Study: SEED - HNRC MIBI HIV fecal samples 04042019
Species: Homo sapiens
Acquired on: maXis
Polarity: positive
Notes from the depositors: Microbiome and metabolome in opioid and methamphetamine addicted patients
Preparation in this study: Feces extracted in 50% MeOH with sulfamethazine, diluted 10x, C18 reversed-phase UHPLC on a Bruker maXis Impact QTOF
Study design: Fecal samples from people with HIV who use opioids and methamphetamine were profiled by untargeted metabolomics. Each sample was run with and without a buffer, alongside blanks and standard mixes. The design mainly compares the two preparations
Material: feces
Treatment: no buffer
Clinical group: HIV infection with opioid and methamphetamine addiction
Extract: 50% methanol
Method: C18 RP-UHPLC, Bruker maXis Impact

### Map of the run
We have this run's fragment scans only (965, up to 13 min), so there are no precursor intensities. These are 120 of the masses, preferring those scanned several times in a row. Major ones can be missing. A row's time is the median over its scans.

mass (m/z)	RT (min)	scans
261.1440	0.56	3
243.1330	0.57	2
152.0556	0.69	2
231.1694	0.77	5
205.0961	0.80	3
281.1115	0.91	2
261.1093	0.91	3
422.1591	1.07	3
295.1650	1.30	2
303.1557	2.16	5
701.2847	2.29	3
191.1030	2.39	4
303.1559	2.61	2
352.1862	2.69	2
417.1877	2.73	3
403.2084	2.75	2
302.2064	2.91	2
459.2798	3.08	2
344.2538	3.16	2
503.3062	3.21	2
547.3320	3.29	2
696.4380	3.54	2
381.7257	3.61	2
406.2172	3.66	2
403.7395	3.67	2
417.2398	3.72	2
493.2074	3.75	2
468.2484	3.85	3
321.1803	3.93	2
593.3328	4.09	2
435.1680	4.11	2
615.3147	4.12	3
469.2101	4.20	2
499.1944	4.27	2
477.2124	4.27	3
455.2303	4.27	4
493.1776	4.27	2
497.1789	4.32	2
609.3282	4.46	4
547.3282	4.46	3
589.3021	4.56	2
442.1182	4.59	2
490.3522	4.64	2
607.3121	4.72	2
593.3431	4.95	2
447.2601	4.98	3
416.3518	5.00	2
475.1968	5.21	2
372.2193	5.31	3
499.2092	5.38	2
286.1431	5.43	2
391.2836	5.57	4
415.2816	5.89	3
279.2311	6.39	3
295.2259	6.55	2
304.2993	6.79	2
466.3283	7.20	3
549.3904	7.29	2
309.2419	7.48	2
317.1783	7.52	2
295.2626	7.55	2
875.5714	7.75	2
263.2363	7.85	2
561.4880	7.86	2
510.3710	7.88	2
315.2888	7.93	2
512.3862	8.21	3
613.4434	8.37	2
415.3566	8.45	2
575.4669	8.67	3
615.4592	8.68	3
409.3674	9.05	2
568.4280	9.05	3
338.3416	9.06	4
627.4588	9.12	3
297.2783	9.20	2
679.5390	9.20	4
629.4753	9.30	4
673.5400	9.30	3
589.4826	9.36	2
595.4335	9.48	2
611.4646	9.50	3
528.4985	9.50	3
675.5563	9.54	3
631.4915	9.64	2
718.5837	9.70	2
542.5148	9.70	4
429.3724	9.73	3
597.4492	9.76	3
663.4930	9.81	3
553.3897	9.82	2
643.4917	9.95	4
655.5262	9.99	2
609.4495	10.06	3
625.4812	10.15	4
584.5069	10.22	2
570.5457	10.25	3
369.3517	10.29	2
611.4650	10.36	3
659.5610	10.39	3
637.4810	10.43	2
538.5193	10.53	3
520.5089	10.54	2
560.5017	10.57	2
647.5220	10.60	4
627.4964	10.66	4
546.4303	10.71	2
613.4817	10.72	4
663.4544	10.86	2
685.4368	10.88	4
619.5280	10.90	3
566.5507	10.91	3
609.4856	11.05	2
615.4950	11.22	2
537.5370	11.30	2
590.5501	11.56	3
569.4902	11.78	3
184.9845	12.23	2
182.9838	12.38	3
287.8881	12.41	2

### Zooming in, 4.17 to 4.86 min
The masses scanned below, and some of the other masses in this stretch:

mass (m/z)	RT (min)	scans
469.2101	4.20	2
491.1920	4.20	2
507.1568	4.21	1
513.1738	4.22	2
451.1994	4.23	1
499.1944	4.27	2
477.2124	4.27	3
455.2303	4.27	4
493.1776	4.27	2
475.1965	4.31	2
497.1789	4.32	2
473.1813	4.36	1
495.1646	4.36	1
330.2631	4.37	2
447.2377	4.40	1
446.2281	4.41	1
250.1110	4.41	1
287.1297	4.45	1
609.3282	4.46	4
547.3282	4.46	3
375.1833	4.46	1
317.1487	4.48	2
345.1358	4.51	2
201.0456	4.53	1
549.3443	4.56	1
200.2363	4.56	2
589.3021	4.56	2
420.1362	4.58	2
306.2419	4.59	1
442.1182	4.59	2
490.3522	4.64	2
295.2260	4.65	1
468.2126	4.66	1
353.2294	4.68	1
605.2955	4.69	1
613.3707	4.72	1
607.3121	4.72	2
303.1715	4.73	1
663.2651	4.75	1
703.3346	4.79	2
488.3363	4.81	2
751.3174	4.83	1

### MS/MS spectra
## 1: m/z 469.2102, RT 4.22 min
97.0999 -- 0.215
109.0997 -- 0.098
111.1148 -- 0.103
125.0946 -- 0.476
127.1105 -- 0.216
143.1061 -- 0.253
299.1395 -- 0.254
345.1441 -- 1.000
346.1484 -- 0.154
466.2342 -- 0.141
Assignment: Low-mass fragments fit 143.1061 C8H15O2+, 109.0997 C8H13+, 97.0999 C7H13+.

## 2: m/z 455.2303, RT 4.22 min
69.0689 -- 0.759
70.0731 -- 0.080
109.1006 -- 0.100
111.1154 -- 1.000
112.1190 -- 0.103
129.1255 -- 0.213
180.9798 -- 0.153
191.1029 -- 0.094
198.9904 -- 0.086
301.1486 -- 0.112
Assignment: Ion formula probably C20H39O9S+. Another ion of the same compound would help confirm this.
Annotated peaks: 69.0689: C5H9+; 109.1006: C8H13+; 111.1154: C8H15+; 129.1255: C8H17O+

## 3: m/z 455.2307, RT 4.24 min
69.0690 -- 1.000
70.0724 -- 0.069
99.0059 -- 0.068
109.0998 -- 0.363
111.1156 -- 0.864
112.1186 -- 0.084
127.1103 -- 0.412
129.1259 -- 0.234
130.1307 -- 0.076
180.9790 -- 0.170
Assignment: Ion formula probably C20H39O9S+. Another ion of the same compound would help confirm this.
Annotated peaks: 69.0690: C5H9+; 99.0059: C4H3O3+; 109.0998: C8H13+; 111.1156: C8H15+; 127.1103: C8H15O+; 129.1259: C8H17O+; 180.9790: C4H5O6S+

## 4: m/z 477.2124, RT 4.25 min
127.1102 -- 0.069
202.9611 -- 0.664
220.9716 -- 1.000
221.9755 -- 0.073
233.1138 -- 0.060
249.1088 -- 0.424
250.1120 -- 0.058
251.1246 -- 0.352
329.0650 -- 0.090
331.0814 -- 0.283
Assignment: C20H38NaO9S+; most likely C20H38O9S as [M+Na]+. No structure assigned. This scan alone may not settle the call.
Annotated peaks: 127.1102: C8H15O+; 202.9611: C4H4NaO6S+; 220.9716: C4H6NaO7S+

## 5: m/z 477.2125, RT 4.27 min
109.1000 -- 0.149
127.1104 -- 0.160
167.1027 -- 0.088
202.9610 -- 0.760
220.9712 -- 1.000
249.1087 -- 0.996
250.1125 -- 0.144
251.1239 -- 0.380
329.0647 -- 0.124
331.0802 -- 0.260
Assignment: C20H38NaO9S+; most likely C20H38O9S as [M+Na]+. No structure assigned. This scan alone may not settle the call.
Annotated peaks: 109.1000: C8H13+; 127.1104: C8H15O+; 167.1027: C8H16NaO2+; 202.9610: C4H4NaO6S+; 220.9712: C4H6NaO7S+; 251.1239: C12H20NaO4+; 331.0802: C12H20NaO7S+

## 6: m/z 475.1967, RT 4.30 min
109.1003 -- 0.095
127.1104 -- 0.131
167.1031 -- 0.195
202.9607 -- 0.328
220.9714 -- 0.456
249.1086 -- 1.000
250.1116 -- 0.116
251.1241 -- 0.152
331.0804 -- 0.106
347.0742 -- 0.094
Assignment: Ion formula probably C20H36NaO9S+.
Annotated peaks: 109.1003: C8H13+; 127.1104: C8H15O+; 167.1031: C8H16NaO2+; 202.9607: C4H4NaO6S+; 220.9714: C4H6NaO7S+; 331.0804: C12H20NaO7S+; 347.0742: C12H20NaO8S+

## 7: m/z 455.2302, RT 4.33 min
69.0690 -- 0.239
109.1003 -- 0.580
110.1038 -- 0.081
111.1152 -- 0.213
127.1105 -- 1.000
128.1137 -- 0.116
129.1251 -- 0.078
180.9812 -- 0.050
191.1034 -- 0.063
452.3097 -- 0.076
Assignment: Comes out with scan 4, and together they fit one molecule, C20H38O9S, as [M+Na]+ there and [M+H]+ here. The ion is then C20H39O9S+.
Annotated peaks: 69.0690: C5H9+; 109.1003: C8H13+; 111.1152: C8H15+; 127.1105: C8H15O+

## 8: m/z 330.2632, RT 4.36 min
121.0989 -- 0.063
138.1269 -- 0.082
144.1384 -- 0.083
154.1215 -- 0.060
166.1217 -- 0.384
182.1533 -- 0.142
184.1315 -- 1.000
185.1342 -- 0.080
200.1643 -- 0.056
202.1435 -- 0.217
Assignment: The ion is C18H36NO4+.
Annotated peaks: 138.1269: C9H16N+; 154.1215: C9H16NO+; 166.1217: C10H16NO+; 182.1533: C11H20NO+; 184.1315: C10H18NO2+

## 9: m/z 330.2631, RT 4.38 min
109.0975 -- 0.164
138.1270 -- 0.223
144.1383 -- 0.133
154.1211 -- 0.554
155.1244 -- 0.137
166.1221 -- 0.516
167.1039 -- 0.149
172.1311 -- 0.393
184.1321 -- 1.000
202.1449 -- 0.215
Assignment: The ion is C18H36NO4+.
Annotated peaks: 138.1270: C9H16N+; 154.1211: C9H16NO+; 166.1221: C10H16NO+; 172.1311: C9H18NO2+; 184.1321: C10H18NO2+

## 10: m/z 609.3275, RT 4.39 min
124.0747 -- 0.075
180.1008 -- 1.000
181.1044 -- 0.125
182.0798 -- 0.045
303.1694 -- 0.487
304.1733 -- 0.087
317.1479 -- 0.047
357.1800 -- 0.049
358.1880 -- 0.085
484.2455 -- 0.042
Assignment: C33H45N4O7+; most likely C33H44N4O7 as [M+H]+. No structure assigned. Likely class: Tetrapyrroles and derivatives.
Annotated peaks: 124.0747: C7H10NO+; 180.1008: C10H14NO2+; 182.0798: C9H12NO3+; 303.1694: C17H23N2O3+; 317.1479: C17H21N2O4+; 358.1880: C23H24N3O+; 484.2455: C31H34NO4+

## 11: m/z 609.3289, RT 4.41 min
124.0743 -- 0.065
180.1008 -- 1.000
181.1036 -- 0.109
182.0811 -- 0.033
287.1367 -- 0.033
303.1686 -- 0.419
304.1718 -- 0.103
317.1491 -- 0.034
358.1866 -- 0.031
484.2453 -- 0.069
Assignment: C33H45N4O7+; most likely C33H44N4O7 as [M+H]+. No structure assigned. Likely class: Tetrapyrroles and derivatives.
Annotated peaks: 124.0743: C7H10NO+; 180.1008: C10H14NO2+; 303.1686: C17H23N2O3+; 484.2453: C31H34NO4+

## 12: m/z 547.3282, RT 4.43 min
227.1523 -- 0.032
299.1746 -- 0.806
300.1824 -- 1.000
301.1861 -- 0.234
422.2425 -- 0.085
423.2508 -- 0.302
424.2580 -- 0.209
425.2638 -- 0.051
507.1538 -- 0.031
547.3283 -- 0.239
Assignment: C32H43N4O4+; most likely C32H42N4O4 as [M+H]+. No structure assigned.
Annotated peaks: 299.1746: C18H23N2O2+; 300.1824: C18H24N2O2+•; 423.2508: C27H35O4+; 547.3283: C32H43N4O4+ precursor

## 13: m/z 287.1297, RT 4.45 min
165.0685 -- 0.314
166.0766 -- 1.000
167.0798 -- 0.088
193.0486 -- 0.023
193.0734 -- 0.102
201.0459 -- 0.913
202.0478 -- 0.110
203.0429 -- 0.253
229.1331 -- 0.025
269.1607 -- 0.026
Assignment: Likely 1-[(4-Chlorophenyl)phenylmethyl]piperazine, Clc1ccc(C(c2ccccc2)N2CCNCC2)cc1 (C17H19ClN2, [M+H]+). Likely class: Benzene and substituted derivatives.
Structure candidates for C17H19ClN2 [M+H]+, most likely first: 1-[(4-Chlorophenyl)phenylmethyl]piperazine, Clc1ccc(C(c2ccccc2)N2CCNCC2)cc1 0.86; none of these 0.14
Annotated peaks: 165.0685: C13H9+; 166.0766: C13H10+•; 201.0459: C13H10Cl+ (piece *C(c1ccccc1)c1ccc(Cl)cc1)

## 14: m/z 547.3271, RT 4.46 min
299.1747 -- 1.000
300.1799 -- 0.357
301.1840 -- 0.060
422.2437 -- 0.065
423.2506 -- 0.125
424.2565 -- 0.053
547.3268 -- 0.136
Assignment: C32H43N4O4+; most likely C32H42N4O4 as [M+H]+. No structure assigned.

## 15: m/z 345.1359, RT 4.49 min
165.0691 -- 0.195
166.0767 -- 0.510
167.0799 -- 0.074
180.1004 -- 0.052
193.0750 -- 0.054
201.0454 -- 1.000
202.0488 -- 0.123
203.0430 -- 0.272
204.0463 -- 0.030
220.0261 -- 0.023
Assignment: Likely De(carboxymethoxy) cetirizine acetic acid, O=C(O)CN1CCN(C(c2ccccc2)c2ccc(Cl)cc2)CC1 (C19H21ClN2O2, [M+H]+). Likely class: Benzene and substituted derivatives.
Structure candidates for C19H21ClN2O2 [M+H]+, most likely first: De(carboxymethoxy) cetirizine acetic acid, O=C(O)CN1CCN(C(c2ccccc2)c2ccc(Cl)cc2)CC1 0.78; none of these 0.22
Annotated peaks: 165.0691: C13H9+; 166.0767: C13H10+•; 180.1004: C10H14NO2+; 193.0750: C13H9N2+; 201.0454: C13H10Cl+ (piece *C(c1ccccc1)c1ccc(Cl)cc1)

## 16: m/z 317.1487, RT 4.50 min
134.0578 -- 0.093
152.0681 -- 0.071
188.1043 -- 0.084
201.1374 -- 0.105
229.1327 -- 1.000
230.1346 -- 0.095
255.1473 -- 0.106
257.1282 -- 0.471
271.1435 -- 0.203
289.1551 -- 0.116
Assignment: Ion formula probably C17H21N2O4+. This spectrum alone may not be enough to confirm it.
Annotated peaks: 188.1043: C12H14NO+; 201.1374: C13H17N2+; 229.1327: C14H17N2O+ loss of C3H4O3; 255.1473: C16H19N2O+ loss of CH2O3

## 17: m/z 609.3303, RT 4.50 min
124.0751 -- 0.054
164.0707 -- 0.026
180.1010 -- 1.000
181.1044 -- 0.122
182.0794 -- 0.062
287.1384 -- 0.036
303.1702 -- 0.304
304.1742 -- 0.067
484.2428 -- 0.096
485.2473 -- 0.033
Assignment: C33H45N4O7+; most likely C33H44N4O7 as [M+H]+. No structure assigned. Likely class: Tetrapyrroles and derivatives.
Annotated peaks: 124.0751: C7H10NO+; 180.1010: C10H14NO2+; 182.0794: C9H12NO3+

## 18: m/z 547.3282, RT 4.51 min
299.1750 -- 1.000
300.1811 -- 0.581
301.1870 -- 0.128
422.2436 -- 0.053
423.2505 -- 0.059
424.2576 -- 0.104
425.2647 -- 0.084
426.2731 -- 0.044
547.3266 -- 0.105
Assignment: C32H43N4O4+; most likely C32H42N4O4 as [M+H]+. No structure assigned.

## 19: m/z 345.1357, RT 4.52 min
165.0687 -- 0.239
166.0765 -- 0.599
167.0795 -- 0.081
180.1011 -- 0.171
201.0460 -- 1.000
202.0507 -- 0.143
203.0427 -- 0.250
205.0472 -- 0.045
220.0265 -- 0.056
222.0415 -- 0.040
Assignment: Likely De(carboxymethoxy) cetirizine acetic acid, O=C(O)CN1CCN(C(c2ccccc2)c2ccc(Cl)cc2)CC1 (C19H21ClN2O2, [M+H]+). Likely class: Benzene and substituted derivatives.
Structure candidates for C19H21ClN2O2 [M+H]+, most likely first: De(carboxymethoxy) cetirizine acetic acid, O=C(O)CN1CCN(C(c2ccccc2)c2ccc(Cl)cc2)CC1 0.77; none of these 0.23
Annotated peaks: 165.0687: C13H9+; 166.0765: C13H10+•; 180.1011: C10H14NO2+; 201.0460: C13H10Cl+ (piece *C(c1ccccc1)c1ccc(Cl)cc1)

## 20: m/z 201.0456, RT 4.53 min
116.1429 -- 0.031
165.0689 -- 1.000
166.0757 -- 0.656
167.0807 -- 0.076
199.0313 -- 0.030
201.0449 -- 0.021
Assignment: The ion is C13H10Cl+.
Structure candidates for C13H11ClO [M+H-H2O]+, most likely first: 4-Chlorobenzhydrol, OC(c1ccccc1)c1ccc(Cl)cc1 0.41; (2-chlorophenyl)(phenyl)methanol, OC(c1ccccc1)c1ccccc1Cl 0.22; none of these 0.37
Annotated peaks: 165.0689: C13H9+ loss of HCl; 166.0757: C13H10+•; 201.0449: C13H10Cl+ precursor

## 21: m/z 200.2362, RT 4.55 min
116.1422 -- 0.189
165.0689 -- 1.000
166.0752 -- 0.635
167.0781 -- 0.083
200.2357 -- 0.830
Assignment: The ion is C13H30N+. This scan alone may not settle the call. Much of the strong signal is not assigned to this ion.

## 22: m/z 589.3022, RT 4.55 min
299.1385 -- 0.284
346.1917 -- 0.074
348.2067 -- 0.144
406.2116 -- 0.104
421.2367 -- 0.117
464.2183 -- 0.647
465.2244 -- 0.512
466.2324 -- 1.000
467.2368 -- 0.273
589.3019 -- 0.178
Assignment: C33H41N4O6+; most likely C33H40N4O6 as [M+H]+. No structure assigned. Likely class: Tetrapyrroles and derivatives.
Structure candidates for C33H40N4O6 [M+H]+, most likely first: CC=C1C(=CC2=NC(=Cc3[nH]c(CC4NC(=O)C(CC)=C4C)c(C)c3CCC(=O)O)C(CCC(=O)O)=C2C)NC(=O)C1C (in silico) 0.13; none of these 0.87
Annotated peaks: 299.1385: C20H17N3+•; 348.2067: C24H28O2+•; 464.2183: C31H30NO3+; 465.2244: C28H33O6+; 589.3019: C33H41N4O6+ precursor

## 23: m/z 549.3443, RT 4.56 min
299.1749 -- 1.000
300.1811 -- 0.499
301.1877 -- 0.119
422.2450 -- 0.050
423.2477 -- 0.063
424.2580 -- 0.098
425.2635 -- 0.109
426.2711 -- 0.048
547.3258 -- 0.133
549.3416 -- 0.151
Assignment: Ion formula probably C32H45N4O4+. This scan alone may not settle the call.

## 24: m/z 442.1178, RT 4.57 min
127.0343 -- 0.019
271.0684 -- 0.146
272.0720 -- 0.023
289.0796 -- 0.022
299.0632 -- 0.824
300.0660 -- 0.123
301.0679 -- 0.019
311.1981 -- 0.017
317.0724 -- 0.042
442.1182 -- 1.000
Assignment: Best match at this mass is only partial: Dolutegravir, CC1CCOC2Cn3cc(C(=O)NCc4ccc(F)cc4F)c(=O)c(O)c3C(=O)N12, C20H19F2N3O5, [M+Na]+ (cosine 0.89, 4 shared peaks).

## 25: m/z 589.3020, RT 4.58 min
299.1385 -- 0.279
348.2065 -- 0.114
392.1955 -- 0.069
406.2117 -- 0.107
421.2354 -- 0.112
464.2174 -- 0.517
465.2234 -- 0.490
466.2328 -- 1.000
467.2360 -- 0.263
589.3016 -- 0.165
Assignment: C33H41N4O6+; most likely C33H40N4O6 as [M+H]+. No structure assigned. Likely class: Tetrapyrroles and derivatives.
Structure candidates for C33H40N4O6 [M+H]+, most likely first: CC=C1C(=CC2=NC(=Cc3[nH]c(CC4NC(=O)C(CC)=C4C)c(C)c3CCC(=O)O)C(CCC(=O)O)=C2C)NC(=O)C1C (in silico) 0.13; none of these 0.87
Annotated peaks: 299.1385: C20H17N3+•; 348.2065: C24H28O2+•; 464.2174: C31H30NO3+; 465.2234: C28H33O6+; 466.2328: C31H32NO3+; 589.3016: C33H41N4O6+ precursor

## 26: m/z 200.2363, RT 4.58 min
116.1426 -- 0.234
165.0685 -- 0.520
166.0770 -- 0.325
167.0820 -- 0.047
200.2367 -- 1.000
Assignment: Ion formula probably C13H30N+. This scan alone may not settle the call.

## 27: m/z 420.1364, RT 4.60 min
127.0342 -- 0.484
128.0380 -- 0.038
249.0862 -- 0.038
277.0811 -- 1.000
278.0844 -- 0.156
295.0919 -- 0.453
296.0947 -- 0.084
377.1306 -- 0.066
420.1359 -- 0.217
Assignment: Level 3: C20H19F2N3O5 | [M+H]+ | Dolutegravir or isomer | CC1CCOC2Cn3cc(C(=O)NCc4ccc(F)cc4F)c(=O)c(O)c3C(=O)N12. Compound class: Organoheterocyclic compounds > Pyridines and derivatives.

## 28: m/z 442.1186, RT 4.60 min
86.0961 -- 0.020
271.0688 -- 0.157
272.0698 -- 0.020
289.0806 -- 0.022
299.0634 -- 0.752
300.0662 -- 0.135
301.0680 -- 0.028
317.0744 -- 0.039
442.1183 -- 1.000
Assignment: Appears at about the same time as scan 27, and together they fit one molecule, C20H19F2N3O5, as [M+H]+ there and [M+Na]+ here. Going by this scan only: Formula candidates: C19H25ClN3O5S+ 0.09. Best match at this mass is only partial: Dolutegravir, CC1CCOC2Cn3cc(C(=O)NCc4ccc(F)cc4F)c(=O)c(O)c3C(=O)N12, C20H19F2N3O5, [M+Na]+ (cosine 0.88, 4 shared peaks).

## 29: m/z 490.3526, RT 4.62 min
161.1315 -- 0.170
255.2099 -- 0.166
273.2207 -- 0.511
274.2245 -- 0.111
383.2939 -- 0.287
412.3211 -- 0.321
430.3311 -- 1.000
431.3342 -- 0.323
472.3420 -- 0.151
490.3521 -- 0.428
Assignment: The ion is C29H48NO5+. This scan alone may not settle the call.

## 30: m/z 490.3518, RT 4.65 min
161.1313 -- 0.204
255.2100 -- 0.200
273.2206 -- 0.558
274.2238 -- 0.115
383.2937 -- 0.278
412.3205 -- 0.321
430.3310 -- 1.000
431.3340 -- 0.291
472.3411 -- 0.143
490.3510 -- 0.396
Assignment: The ion is C29H48NO5+.

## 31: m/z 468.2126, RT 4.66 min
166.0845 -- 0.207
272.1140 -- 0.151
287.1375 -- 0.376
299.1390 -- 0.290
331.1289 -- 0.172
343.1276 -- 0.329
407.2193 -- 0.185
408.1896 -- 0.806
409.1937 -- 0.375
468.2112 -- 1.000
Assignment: C25H30N3O6+; most likely C25H29N3O6 as [M+H]+. No structure assigned. Likely class: Tetrapyrroles and derivatives. This scan alone may not settle the call.
Annotated peaks: 166.0845: C9H12NO2+; 272.1140: C15H16N2O3+•; 287.1375: C16H19N2O3+; 331.1289: C22H19O3+; 343.1276: C18H19N2O5+; 407.2193: C24H29N3O3+•; 468.2112: C25H30N3O6+ precursor

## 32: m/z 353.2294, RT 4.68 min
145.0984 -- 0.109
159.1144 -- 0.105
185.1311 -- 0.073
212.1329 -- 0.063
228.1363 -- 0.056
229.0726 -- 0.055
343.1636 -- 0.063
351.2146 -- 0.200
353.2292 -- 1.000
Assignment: Ion formula probably C18H34NaO5+. This scan alone may not settle the call.

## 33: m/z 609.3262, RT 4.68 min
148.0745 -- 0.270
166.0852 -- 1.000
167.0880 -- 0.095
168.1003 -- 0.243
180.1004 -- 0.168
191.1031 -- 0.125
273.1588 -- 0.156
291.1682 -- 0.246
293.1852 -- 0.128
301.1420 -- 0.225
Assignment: C33H45N4O7+; most likely C33H44N4O7 as [M+H]+. No structure assigned. Likely class: Tetrapyrroles and derivatives.
Structure candidates for C33H44N4O7 [M+H]+, most likely first: CCC1=C(C)C(Cc2[nH]c(Cc3[nH]c(CC4NC(=O)C(C)=C4CCO)c(C)c3CCC(=O)O)c(CCC(=O)O)c2C)NC1=O 0.10; none of these 0.90
Annotated peaks: 148.0745: C9H10NO+; 166.0852: C9H12NO2+; 168.1003: C9H14NO2+; 180.1004: C10H14NO2+; 191.1031: C10H13N3O+•; 273.1588: C16H21N2O2+; 291.1682: C16H23N2O3+

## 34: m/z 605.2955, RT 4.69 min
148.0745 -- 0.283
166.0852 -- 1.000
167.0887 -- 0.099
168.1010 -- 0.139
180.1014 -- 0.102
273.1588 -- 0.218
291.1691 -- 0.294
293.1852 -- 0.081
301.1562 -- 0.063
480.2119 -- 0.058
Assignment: C33H41N4O7+; most likely C33H40N4O7 as [M+H]+. No structure assigned.
Annotated peaks: 148.0745: C9H10NO+; 166.0852: C9H12NO2+; 168.1010: C9H14NO2+; 180.1014: C10H14NO2+; 273.1588: C16H21N2O2+; 291.1691: C16H23N2O3+; 293.1852: C16H25N2O3+; 301.1562: C22H21O+; 480.2119: C31H30NO4+

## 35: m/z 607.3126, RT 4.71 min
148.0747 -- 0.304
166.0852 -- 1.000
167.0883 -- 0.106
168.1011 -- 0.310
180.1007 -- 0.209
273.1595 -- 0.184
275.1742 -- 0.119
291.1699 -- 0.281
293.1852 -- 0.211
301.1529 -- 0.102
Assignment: Ion formula probably C33H43N4O7+. Likely class: Tetrapyrroles and derivatives.
Annotated peaks: 148.0747: C9H10NO+; 166.0852: C9H12NO2+; 168.1011: C9H14NO2+; 180.1007: C10H14NO2+; 275.1742: C16H23N2O2+; 291.1699: C19H21N3+•; 293.1852: C16H25N2O3+; 301.1529: C17H21N2O3+

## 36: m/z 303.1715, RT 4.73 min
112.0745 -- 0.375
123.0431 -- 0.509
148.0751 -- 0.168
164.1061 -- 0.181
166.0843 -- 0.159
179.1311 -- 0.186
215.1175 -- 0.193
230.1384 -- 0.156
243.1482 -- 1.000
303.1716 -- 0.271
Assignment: Ion formula probably C17H23N2O3+.
Annotated peaks: 112.0745: C6H10NO+; 123.0431: C7H7O2+; 148.0751: C9H10NO+; 164.1061: C10H14NO+; 166.0843: C9H12NO2+; 230.1384: C14H18N2O+•; 243.1482: C15H19N2O+ loss of C2H4O2

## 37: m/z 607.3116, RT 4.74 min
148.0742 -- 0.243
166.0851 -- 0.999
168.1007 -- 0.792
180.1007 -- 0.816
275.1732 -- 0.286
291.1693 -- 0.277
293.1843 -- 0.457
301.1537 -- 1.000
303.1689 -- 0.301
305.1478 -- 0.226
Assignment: C33H43N4O7+; most likely C33H42N4O7 as [M+H]+. No structure assigned. Likely class: Tetrapyrroles and derivatives.
Annotated peaks: 148.0742: C9H10NO+; 166.0851: C9H12NO2+; 168.1007: C9H14NO2+; 180.1007: C10H14NO2+; 275.1732: C16H23N2O2+; 291.1693: C16H23N2O3+; 293.1843: C16H25N2O3+; 301.1537: C17H21N2O3+; 303.1689: C17H23N2O3+; 305.1478: C16H21N2O4+

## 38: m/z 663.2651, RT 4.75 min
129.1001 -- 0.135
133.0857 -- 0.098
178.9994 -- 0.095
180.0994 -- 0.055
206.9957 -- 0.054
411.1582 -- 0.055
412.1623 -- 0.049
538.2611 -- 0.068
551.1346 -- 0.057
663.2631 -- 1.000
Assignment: Low-mass fragments fit 133.0857 C6H13O3+.

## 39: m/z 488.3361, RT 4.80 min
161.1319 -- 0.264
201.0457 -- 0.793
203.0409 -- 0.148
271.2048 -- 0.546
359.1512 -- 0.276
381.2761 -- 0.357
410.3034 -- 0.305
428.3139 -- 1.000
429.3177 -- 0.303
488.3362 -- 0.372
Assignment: C29H46NO5+; most likely C29H45NO5 as [M+H]+. No structure assigned. Likely class: Steroids and steroid derivatives.
Annotated peaks: 161.1319: C12H17+; 271.2048: C19H27O+; 381.2761: C26H37O2+; 410.3034: C27H40NO2+ loss of C2H6O3; 428.3139: C27H42NO3+ loss of C2H4O2; 488.3362: C29H46NO5+ precursor

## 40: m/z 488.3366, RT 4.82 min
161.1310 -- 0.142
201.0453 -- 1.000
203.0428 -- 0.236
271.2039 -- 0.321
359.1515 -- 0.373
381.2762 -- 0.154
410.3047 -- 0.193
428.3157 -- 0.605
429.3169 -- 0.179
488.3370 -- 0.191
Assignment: The ion is C29H46NO5+. This scan alone may not settle the call. Much of the strong signal is not assigned to this ion.

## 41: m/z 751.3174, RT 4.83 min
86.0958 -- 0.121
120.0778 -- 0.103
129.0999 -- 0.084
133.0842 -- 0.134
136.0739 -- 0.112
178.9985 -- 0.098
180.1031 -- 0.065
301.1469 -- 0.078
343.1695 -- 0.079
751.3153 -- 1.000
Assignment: C37H42F3N8O6+ fits the precursor's mass; [M+H]+ of C37H41F3N8O6. Structure not assigned.
Annotated peaks: 86.0958: C5H12N+; 180.1031: C5H12F2N5+; 751.3153: C37H42F3N8O6+ precursor

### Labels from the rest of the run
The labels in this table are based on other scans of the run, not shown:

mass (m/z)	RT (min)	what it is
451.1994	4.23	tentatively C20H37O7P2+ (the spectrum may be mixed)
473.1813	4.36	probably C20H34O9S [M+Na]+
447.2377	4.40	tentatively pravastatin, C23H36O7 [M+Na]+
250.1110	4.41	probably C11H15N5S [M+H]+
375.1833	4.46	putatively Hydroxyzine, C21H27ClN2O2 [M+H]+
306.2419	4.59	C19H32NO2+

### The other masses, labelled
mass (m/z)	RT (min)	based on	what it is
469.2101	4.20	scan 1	not assigned
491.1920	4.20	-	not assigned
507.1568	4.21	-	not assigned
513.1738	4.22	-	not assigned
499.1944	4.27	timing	probably [M+2Na-H]+ of the molecule that gives 477.2124 (C20H38O9S)
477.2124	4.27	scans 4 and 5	probably C20H38O9S [M+Na]+
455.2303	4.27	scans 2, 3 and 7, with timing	probably [M+H]+ of the molecule that gives 477.2124 (C20H38O9S)
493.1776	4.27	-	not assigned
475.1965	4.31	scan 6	tentatively C20H36NaO9S+
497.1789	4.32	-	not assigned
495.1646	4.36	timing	probably [M+2Na-H]+ of the molecule that gives 473.1813 (C20H34O9S)
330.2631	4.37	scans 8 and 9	C18H36NO4+
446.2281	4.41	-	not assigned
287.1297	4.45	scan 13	likely 1-[(4-Chlorophenyl)phenylmethyl]piperazine, C17H19ClN2 [M+H]+
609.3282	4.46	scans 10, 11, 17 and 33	probably C33H44N4O7 [M+H]+
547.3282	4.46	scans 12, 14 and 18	probably C32H42N4O4 [M+H]+
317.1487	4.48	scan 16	tentatively C17H21N2O4+
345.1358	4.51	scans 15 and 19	likely De(carboxymethoxy) cetirizine acetic acid, C19H21ClN2O2 [M+H]+
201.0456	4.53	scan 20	C13H10Cl+
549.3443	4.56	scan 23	tentatively C32H45N4O4+
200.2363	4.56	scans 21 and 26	probably C13H30N+ (the spectrum may be mixed)
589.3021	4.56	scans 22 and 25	probably C33H40N4O6 [M+H]+
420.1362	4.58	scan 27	tentatively Dolutegravir or an isomer, C20H19F2N3O5 [M+H]+
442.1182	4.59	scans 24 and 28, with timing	probably [M+Na]+ of the molecule that gives 420.1362 (tentatively Dolutegravir or an isomer)
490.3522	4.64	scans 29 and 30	probably C29H48NO5+
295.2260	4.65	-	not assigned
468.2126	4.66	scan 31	probably C25H29N3O6 [M+H]+
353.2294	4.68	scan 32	tentatively C18H34NaO5+
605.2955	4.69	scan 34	probably C33H40N4O7 [M+H]+
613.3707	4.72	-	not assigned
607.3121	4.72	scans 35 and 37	probably C33H42N4O7 [M+H]+
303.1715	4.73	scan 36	tentatively C17H23N2O3+
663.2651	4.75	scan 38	not assigned
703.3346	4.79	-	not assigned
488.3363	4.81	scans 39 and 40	probably C29H45NO5 [M+H]+
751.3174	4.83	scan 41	probably C37H41F3N8O6 [M+H]+

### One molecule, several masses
- At 4.27 min, 3 masses probably come from one molecule, C20H38O9S: 477.2124 [M+Na]+, 455.2303 [M+H]+ and 499.1944 [M+2Na-H]+.
- At 4.36 min, 2 masses probably come from one molecule, C20H34O9S: 473.1813 [M+Na]+ and 495.1646 [M+2Na-H]+.
- At 4.58 min, 2 masses probably come from one molecule, tentatively Dolutegravir or an isomer (C20H19F2N3O5): 420.1362 [M+H]+ and 442.1182 [M+Na]+.